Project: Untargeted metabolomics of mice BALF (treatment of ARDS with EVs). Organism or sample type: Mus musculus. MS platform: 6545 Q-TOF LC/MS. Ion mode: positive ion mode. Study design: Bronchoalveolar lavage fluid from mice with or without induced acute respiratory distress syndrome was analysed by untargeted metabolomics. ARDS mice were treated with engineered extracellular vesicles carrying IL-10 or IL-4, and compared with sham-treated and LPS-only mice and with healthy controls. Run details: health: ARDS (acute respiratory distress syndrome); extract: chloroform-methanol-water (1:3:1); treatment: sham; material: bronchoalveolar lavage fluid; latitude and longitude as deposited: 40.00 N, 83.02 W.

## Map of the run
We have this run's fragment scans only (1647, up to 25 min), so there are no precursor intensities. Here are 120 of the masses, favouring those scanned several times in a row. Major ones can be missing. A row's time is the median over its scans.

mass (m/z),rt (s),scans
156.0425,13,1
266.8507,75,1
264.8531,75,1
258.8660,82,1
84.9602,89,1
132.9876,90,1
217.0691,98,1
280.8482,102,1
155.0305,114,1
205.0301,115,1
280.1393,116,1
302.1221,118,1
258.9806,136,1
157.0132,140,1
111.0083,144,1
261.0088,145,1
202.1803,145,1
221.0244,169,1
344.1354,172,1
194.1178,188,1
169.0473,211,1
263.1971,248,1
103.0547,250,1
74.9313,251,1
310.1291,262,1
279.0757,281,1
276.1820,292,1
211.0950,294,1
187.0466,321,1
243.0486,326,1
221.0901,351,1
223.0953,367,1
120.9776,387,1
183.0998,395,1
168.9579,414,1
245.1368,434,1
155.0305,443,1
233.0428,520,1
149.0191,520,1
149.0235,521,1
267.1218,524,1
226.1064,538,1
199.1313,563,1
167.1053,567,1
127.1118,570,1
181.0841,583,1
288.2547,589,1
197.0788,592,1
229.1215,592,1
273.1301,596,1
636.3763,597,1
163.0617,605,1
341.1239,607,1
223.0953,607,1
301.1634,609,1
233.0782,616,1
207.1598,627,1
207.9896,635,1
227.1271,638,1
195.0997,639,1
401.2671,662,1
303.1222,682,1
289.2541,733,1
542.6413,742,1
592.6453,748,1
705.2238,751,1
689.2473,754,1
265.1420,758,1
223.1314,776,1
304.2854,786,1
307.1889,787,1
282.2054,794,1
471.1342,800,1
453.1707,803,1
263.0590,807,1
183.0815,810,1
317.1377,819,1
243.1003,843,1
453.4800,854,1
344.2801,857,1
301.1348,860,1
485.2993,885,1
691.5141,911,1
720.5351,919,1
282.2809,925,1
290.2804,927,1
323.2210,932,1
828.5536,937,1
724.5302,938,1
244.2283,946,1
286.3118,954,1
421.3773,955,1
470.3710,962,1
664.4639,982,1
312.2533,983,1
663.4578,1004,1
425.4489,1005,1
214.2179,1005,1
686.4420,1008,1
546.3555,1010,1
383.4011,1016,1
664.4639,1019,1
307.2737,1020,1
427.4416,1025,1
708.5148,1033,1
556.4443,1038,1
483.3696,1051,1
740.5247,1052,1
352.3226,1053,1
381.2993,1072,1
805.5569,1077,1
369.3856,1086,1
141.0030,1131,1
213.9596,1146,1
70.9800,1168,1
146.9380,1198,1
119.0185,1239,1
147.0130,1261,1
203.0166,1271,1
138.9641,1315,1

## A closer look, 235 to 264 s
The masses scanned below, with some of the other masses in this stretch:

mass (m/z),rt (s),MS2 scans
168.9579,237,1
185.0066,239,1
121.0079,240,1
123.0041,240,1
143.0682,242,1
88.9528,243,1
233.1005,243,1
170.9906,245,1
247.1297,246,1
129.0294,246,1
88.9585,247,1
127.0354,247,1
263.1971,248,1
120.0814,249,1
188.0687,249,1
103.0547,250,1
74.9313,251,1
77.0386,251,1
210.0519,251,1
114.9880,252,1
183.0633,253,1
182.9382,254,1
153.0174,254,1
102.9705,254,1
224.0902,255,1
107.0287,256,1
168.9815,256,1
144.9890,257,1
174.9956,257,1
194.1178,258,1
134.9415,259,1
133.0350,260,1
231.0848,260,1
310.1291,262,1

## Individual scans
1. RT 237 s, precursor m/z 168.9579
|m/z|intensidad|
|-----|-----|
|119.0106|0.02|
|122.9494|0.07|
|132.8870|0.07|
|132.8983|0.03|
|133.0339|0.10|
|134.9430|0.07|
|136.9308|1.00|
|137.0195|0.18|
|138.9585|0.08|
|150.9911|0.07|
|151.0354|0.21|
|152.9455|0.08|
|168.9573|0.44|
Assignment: Likely inorganic or metal-containing ion.

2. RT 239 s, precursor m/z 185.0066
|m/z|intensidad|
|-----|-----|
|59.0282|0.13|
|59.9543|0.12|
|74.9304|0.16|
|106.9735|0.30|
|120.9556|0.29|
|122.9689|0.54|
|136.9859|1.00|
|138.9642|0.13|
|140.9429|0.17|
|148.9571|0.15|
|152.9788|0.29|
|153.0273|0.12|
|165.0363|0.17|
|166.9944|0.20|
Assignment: Likely inorganic or metal-containing ion.

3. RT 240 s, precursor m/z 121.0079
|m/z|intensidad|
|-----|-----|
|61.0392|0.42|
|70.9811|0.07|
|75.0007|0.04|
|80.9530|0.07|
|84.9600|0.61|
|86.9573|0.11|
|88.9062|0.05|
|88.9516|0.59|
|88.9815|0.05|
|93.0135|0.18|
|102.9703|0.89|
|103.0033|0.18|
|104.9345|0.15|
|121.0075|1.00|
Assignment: Likely inorganic or metal-containing ion.

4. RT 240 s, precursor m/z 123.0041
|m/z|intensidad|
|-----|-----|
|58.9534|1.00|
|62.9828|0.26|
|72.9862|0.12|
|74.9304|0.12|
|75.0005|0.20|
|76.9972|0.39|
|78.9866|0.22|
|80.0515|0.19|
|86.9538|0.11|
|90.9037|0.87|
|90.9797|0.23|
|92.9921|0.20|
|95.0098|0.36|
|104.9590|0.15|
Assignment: Likely inorganic or metal-containing ion. This scan alone may not settle the call.

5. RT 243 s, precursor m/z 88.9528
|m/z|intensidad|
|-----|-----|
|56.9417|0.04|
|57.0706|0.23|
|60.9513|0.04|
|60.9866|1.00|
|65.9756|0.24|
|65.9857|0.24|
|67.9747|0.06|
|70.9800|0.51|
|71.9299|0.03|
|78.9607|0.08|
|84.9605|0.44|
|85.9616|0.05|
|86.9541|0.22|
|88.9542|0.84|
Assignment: Likely inorganic or metal-containing ion.

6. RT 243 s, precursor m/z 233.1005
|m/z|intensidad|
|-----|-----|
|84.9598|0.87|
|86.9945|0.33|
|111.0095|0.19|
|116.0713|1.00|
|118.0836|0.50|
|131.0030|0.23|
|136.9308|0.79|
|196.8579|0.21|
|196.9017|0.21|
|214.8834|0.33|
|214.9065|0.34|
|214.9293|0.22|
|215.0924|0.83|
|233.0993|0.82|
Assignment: No annotation.

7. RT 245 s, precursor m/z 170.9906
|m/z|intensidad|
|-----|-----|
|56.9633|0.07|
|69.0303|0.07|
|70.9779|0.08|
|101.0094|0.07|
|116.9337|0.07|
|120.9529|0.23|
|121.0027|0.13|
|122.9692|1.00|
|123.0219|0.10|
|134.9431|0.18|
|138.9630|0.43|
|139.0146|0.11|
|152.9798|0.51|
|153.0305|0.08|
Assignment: Likely inorganic or metal-containing ion.

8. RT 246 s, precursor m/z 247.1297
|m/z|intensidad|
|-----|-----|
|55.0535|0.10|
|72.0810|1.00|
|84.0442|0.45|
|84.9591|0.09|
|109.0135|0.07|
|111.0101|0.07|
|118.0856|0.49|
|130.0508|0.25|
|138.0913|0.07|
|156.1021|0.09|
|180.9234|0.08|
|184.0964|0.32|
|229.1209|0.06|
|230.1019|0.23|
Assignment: [M+H]+ of C10H18N2O5; best candidate, uncertain: gamma-glutamylvaline, CC(C)C(NC(=O)CCC(N)C(=O)O)C(=O)O. Class: Carboxylic acids and derivatives.
Possible structures for C10H18N2O5 [M+H]+ (probability): gamma-glutamylvaline, CC(C)C(NC(=O)CCC(N)C(=O)O)C(=O)O: 68% | 2-amino-5-[[(1S)-1-carboxybutyl]amino]-5-oxopentanoic acid, CCCC(NC(=O)CCC(N)C(=O)O)C(=O)O: 4% | other: 28%
Annotated peaks: 230.1019 C10H16NO5+ (loss of NH3) | 184.0964 C9H14NO3+ (loss of CH5NO2) | 156.1021 C8H14NO2+ (loss of C2H5NO3) | 138.0913 C8H12NO+ (loss of C2H7NO4) | 130.0508 C5H8NO3+ (loss of C5H11NO2) | 118.0856 C5H12NO2+ (loss of C5H7NO3) | 109.0135 C2H5O5+ (loss of C8H14N2) | 84.0442 C4H6NO+ (loss of C6H13NO4) | 72.0810 C4H10N+ (loss of C6H9NO5) | 55.0535 C4H7+ (loss of C6H12N2O5)

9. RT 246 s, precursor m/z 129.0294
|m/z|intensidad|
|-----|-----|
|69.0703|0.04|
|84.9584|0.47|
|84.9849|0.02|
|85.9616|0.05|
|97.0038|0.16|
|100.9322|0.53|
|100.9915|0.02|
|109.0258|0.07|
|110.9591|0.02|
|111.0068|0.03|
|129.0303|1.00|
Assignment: Likely inorganic or metal-containing ion.

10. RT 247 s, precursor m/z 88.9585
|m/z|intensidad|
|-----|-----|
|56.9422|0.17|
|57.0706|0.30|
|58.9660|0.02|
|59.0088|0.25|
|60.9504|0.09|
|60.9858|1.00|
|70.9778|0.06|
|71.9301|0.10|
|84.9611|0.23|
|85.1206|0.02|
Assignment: Likely inorganic or metal-containing ion.

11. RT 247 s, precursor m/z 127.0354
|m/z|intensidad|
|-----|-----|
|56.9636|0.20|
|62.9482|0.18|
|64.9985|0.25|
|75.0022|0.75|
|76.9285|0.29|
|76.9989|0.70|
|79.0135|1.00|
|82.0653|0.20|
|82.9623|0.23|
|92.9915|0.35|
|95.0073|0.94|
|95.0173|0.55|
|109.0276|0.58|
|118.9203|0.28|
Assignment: Likely magnesium adduct ion: MgC3H7N2O2+.

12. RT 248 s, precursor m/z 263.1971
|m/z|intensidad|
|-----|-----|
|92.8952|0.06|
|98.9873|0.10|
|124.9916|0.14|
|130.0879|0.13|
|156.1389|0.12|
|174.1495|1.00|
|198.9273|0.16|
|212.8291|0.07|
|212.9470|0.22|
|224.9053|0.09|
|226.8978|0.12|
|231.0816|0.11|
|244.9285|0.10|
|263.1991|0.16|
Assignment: Best ion formula, uncertain: C12H27N2O4+.
Possible structures for C12H26N2O4 [M+H]+ (probability): 1,4,10,13-Tetraoxa-7,16-diazacyclooctadecane, C1COCCOCCNCCOCCOCCN1: 47% | other: 53%
Annotated peaks: 263.1991 precursor | 174.1495 C9H20NO2+ (loss of C3H7NO2) | 156.1389 C9H18NO+ (loss of C3H9NO3)

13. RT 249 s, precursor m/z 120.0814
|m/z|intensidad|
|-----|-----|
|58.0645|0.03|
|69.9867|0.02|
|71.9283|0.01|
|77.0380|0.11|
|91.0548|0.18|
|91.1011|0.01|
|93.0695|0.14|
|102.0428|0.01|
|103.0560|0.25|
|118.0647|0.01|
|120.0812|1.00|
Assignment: Ion formula C8H10N+; adduct and structure open.
Annotated peaks: 120.0812 precursor | 93.0695 C7H9+ (loss of HCN) | 91.0548 C7H7+ (loss of CH3N) | 77.0380 C6H5+ (loss of C2H5N)

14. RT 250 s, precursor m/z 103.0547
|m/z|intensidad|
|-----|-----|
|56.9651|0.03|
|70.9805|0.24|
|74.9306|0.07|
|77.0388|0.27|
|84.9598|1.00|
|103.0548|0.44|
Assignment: Ion formula C8H7+; adduct and structure open. Possibly formed in the source. Much of the strong signal is not assigned to this ion.

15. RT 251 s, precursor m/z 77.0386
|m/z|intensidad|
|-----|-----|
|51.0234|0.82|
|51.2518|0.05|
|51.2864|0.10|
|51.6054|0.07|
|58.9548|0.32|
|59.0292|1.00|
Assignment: Best ion formula, uncertain: C6H5+. This scan alone may not settle the call.

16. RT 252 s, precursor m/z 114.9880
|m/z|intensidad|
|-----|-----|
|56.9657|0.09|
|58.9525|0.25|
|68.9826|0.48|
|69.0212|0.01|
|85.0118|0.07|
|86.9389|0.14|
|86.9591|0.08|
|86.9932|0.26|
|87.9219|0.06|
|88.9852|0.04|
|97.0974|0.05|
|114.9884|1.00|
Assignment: Likely inorganic or metal-containing ion.

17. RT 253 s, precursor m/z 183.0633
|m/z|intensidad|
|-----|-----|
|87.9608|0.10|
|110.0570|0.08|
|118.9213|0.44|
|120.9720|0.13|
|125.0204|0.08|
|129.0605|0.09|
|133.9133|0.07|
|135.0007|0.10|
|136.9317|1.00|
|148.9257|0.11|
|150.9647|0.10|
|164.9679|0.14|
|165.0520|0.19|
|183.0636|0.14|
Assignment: Likely inorganic or metal-containing ion. This scan alone may not settle the call.

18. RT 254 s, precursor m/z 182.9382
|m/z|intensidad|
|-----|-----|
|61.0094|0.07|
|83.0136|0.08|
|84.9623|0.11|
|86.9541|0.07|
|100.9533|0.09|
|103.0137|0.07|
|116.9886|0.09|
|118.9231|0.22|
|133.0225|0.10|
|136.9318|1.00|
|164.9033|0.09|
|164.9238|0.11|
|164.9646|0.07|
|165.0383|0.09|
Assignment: Best ion formula, uncertain: C5H2ClNaO2P+.

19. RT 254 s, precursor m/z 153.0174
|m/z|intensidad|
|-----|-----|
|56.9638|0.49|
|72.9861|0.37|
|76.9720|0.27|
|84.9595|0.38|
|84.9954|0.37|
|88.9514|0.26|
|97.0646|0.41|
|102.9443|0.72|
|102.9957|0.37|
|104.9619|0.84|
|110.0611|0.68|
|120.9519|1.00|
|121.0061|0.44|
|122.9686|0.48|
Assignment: Likely inorganic or metal-containing ion.

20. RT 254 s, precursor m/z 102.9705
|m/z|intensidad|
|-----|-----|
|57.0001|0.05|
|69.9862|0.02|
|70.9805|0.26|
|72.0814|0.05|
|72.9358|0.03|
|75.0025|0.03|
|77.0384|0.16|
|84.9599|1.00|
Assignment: Likely inorganic or metal-containing ion.

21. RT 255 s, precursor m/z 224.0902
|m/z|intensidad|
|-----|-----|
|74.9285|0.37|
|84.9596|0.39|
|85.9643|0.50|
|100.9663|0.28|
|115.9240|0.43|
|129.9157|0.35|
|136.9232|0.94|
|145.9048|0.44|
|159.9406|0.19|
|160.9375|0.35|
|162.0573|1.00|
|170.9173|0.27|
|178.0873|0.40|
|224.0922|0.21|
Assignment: Best ion formula, uncertain: C9H15NNaO4+. Another ion of the same compound would help confirm this. Much of the strong signal is not assigned to this ion.

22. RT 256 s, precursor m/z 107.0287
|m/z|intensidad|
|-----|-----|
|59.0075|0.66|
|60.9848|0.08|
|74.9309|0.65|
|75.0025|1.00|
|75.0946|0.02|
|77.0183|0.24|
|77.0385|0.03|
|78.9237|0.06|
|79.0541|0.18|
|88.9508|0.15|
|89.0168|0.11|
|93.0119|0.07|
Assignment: Mass differences fit H2O to 89.0168, CH2O to 77.0183, CH4O to 75.0025.

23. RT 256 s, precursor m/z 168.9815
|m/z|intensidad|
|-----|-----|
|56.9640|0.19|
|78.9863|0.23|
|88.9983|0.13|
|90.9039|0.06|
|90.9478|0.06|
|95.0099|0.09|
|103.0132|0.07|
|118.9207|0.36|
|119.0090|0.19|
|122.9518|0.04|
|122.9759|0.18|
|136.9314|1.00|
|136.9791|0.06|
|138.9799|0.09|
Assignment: Best ion formula, uncertain: C3H5O6S+. Much of the strong signal is not assigned to this ion.

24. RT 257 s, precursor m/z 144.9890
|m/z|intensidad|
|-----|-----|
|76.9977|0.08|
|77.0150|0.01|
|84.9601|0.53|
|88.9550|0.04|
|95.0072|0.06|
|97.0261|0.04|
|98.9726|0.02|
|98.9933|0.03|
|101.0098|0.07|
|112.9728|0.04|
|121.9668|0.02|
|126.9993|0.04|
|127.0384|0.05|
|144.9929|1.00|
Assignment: Likely inorganic or metal-containing ion.

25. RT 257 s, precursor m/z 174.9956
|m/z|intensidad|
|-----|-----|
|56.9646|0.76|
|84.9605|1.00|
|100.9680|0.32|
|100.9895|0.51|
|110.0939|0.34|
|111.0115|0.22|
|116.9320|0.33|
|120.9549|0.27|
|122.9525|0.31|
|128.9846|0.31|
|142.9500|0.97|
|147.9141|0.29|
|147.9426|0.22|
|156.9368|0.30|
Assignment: Likely inorganic or metal-containing ion.

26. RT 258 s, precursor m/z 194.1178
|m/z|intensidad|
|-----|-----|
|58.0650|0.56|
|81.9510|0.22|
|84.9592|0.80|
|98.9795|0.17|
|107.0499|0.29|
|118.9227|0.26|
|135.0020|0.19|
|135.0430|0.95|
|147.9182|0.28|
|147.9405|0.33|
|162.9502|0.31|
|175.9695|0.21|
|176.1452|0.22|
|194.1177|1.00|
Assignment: C11H16NO2+; most likely C11H15NO2 as [M+H]+. No structure assigned. Much of the strong signal is not assigned to this ion.

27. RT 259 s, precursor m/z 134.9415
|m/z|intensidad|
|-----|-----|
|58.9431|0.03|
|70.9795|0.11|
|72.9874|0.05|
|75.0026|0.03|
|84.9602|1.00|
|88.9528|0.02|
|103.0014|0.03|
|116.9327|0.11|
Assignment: Likely inorganic or metal-containing ion.

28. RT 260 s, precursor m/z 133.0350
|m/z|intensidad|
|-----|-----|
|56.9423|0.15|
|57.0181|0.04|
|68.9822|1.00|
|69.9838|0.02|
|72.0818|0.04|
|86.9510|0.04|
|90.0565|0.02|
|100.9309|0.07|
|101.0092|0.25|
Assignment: Likely magnesium adduct ion: MgC3H9O4+.

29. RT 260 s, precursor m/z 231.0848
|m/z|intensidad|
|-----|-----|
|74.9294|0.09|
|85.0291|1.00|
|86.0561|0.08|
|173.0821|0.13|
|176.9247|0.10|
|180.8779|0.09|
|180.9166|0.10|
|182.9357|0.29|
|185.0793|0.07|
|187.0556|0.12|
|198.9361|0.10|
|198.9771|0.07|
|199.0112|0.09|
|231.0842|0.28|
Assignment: Best ion formula, uncertain: C8H16NaO6+.
Possible structures for C8H16O6 [M+Na]+ (probability): Eleutheroside C, CCOC1OC(CO)C(O)C(O)C1O: 43% | other: 57%
Annotated peaks: 231.0842 precursor | 185.0793 C7H14NaO4+ (loss of CH2O2) | 173.0821 C8H13O4+ | 85.0291 C4H5O2+

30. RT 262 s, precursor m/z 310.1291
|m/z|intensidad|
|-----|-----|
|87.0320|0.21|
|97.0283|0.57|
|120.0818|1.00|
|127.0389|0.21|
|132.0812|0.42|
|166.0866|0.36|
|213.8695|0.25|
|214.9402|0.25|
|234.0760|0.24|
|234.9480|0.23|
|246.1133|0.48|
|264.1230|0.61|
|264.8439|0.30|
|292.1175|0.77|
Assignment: Ion formula C15H20NO6+; adduct and structure open.
Annotated peaks: 292.1175 C15H18NO5+ (loss of H2O) | 264.1230 C14H18NO4+ (loss of CH2O2) | 246.1133 C14H16NO3+ (loss of CH2O2 + H2O) | 234.0760 C12H12NO4+ (loss of C3H8O2) | 166.0866 C9H12NO2+ (loss of C6H8O4) | 132.0812 C9H10N+ (loss of C6H10O6) | 127.0389 C6H7O3+ (loss of C9H13NO3) | 120.0818 C8H10N+ (loss of C7H10O6) | 97.0283 C5H5O2+

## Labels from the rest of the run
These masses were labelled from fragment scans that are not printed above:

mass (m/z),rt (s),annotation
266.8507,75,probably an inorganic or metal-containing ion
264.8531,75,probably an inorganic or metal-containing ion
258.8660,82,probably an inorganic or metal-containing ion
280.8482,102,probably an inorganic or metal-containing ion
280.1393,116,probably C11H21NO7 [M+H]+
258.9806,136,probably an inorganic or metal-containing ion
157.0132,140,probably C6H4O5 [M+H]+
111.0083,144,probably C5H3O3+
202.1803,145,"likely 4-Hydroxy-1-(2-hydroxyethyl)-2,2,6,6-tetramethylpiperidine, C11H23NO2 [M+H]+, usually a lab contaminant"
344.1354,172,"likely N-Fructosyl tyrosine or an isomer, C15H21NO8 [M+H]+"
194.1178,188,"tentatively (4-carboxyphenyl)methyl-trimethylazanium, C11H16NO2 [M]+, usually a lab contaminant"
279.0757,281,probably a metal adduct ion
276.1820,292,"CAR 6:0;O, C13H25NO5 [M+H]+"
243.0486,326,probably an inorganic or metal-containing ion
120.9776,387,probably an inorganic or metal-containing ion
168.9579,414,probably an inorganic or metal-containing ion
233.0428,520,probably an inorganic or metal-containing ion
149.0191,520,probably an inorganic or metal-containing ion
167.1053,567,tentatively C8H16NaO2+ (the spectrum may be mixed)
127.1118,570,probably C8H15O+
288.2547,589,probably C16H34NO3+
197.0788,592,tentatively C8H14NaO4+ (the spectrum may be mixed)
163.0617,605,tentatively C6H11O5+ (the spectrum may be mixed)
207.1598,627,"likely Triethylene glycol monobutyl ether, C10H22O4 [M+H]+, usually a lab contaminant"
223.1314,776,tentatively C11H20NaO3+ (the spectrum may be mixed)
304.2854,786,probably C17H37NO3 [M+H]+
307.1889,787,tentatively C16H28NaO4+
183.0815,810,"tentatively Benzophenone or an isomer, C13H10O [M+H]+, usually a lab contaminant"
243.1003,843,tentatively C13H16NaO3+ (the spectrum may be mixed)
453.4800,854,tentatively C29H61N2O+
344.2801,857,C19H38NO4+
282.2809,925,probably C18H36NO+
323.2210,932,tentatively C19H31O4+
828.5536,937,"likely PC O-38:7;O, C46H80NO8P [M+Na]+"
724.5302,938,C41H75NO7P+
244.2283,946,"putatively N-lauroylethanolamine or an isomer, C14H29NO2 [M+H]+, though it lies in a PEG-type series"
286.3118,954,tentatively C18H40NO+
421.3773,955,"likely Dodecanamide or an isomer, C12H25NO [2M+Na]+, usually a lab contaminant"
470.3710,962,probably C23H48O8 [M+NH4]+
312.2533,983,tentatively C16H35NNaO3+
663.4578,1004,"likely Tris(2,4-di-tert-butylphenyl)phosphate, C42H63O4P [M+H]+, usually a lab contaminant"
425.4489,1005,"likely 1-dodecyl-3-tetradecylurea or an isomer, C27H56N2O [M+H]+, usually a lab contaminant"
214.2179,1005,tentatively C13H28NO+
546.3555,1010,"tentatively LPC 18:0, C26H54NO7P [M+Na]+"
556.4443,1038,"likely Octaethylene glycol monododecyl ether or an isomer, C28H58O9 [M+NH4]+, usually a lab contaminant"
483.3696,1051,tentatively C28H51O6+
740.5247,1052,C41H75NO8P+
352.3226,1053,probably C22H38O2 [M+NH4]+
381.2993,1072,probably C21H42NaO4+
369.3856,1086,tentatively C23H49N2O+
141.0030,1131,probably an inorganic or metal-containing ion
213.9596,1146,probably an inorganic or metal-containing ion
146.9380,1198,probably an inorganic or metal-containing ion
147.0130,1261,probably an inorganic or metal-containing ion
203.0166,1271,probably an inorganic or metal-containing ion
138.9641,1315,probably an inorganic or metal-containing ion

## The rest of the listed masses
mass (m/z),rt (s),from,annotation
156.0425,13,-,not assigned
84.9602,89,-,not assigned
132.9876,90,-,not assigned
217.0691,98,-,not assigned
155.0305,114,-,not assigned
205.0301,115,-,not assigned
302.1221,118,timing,probably [M+Na]+ of the molecule that gives 280.1393 (C11H21NO7)
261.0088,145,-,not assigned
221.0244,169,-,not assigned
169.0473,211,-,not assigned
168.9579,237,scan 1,probably an inorganic or metal-containing ion
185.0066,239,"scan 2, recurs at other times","probably an inorganic or metal-containing ion (perhaps background, or a peak's tail)"
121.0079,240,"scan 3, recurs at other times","probably an inorganic or metal-containing ion (perhaps background, or a peak's tail)"
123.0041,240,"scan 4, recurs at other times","probably an inorganic or metal-containing ion (perhaps background, or a peak's tail)"
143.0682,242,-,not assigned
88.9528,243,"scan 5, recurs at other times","probably an inorganic or metal-containing ion (perhaps background, or a peak's tail)"
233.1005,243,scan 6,not assigned
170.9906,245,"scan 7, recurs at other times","probably an inorganic or metal-containing ion (perhaps background, or a peak's tail)"
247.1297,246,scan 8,"tentatively gamma-glutamylvaline, C10H18N2O5 [M+H]+"
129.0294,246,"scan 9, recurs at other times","probably an inorganic or metal-containing ion (perhaps background, or a peak's tail)"
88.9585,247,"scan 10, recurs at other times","probably an inorganic or metal-containing ion (perhaps background, or a peak's tail)"
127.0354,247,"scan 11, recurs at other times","probably a magnesium adduct ion (perhaps background, or a peak's tail)"
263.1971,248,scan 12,tentatively C12H27N2O4+
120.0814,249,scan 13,C8H10N+
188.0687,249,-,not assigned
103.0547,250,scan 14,probably C8H7+ (the spectrum may be mixed)
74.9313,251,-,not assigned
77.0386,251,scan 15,tentatively C6H5+
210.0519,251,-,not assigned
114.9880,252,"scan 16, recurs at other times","probably an inorganic or metal-containing ion (perhaps background, or a peak's tail)"
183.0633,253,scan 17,probably an inorganic or metal-containing ion
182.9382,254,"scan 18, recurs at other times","tentatively C5H2ClNaO2P+ (perhaps background, or a peak's tail)"
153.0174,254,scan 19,probably an inorganic or metal-containing ion
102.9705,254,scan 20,probably an inorganic or metal-containing ion
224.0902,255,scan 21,tentatively C9H15NNaO4+ (the spectrum may be mixed)
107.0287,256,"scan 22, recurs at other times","not assigned (perhaps background, or a peak's tail)"
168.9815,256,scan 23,tentatively C3H5O6S+ (the spectrum may be mixed)
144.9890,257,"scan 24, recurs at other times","probably an inorganic or metal-containing ion (perhaps background, or a peak's tail)"
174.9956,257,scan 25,probably an inorganic or metal-containing ion
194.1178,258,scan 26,probably C11H15NO2 [M+H]+ (the spectrum may be mixed)
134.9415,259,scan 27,probably an inorganic or metal-containing ion
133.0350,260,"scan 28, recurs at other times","probably a magnesium adduct ion (perhaps background, or a peak's tail)"
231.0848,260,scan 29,tentatively C8H16NaO6+
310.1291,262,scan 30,C15H20NO6+
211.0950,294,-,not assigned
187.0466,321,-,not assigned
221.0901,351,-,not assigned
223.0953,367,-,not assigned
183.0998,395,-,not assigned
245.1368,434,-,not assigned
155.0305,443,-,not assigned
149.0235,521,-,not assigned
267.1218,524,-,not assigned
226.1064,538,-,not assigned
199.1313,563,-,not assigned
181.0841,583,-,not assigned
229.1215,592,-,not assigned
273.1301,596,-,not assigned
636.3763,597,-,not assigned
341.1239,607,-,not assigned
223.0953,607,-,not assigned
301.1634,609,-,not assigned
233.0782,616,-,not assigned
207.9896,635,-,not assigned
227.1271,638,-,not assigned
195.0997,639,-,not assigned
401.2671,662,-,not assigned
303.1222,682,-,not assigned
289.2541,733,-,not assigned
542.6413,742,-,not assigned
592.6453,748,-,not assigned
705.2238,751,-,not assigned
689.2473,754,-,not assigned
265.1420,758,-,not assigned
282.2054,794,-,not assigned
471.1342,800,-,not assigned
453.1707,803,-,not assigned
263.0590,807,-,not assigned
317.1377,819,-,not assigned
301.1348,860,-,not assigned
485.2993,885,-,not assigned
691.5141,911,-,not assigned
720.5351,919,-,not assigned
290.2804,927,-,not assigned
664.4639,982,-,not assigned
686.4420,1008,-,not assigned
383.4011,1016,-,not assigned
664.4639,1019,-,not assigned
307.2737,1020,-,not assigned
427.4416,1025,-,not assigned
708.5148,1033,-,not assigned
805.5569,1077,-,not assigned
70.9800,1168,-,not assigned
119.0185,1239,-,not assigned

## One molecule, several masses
- At 116 s, 2 masses probably come from one molecule, C11H21NO7: 280.1393 [M+H]+ and 302.1221 [M+Na]+.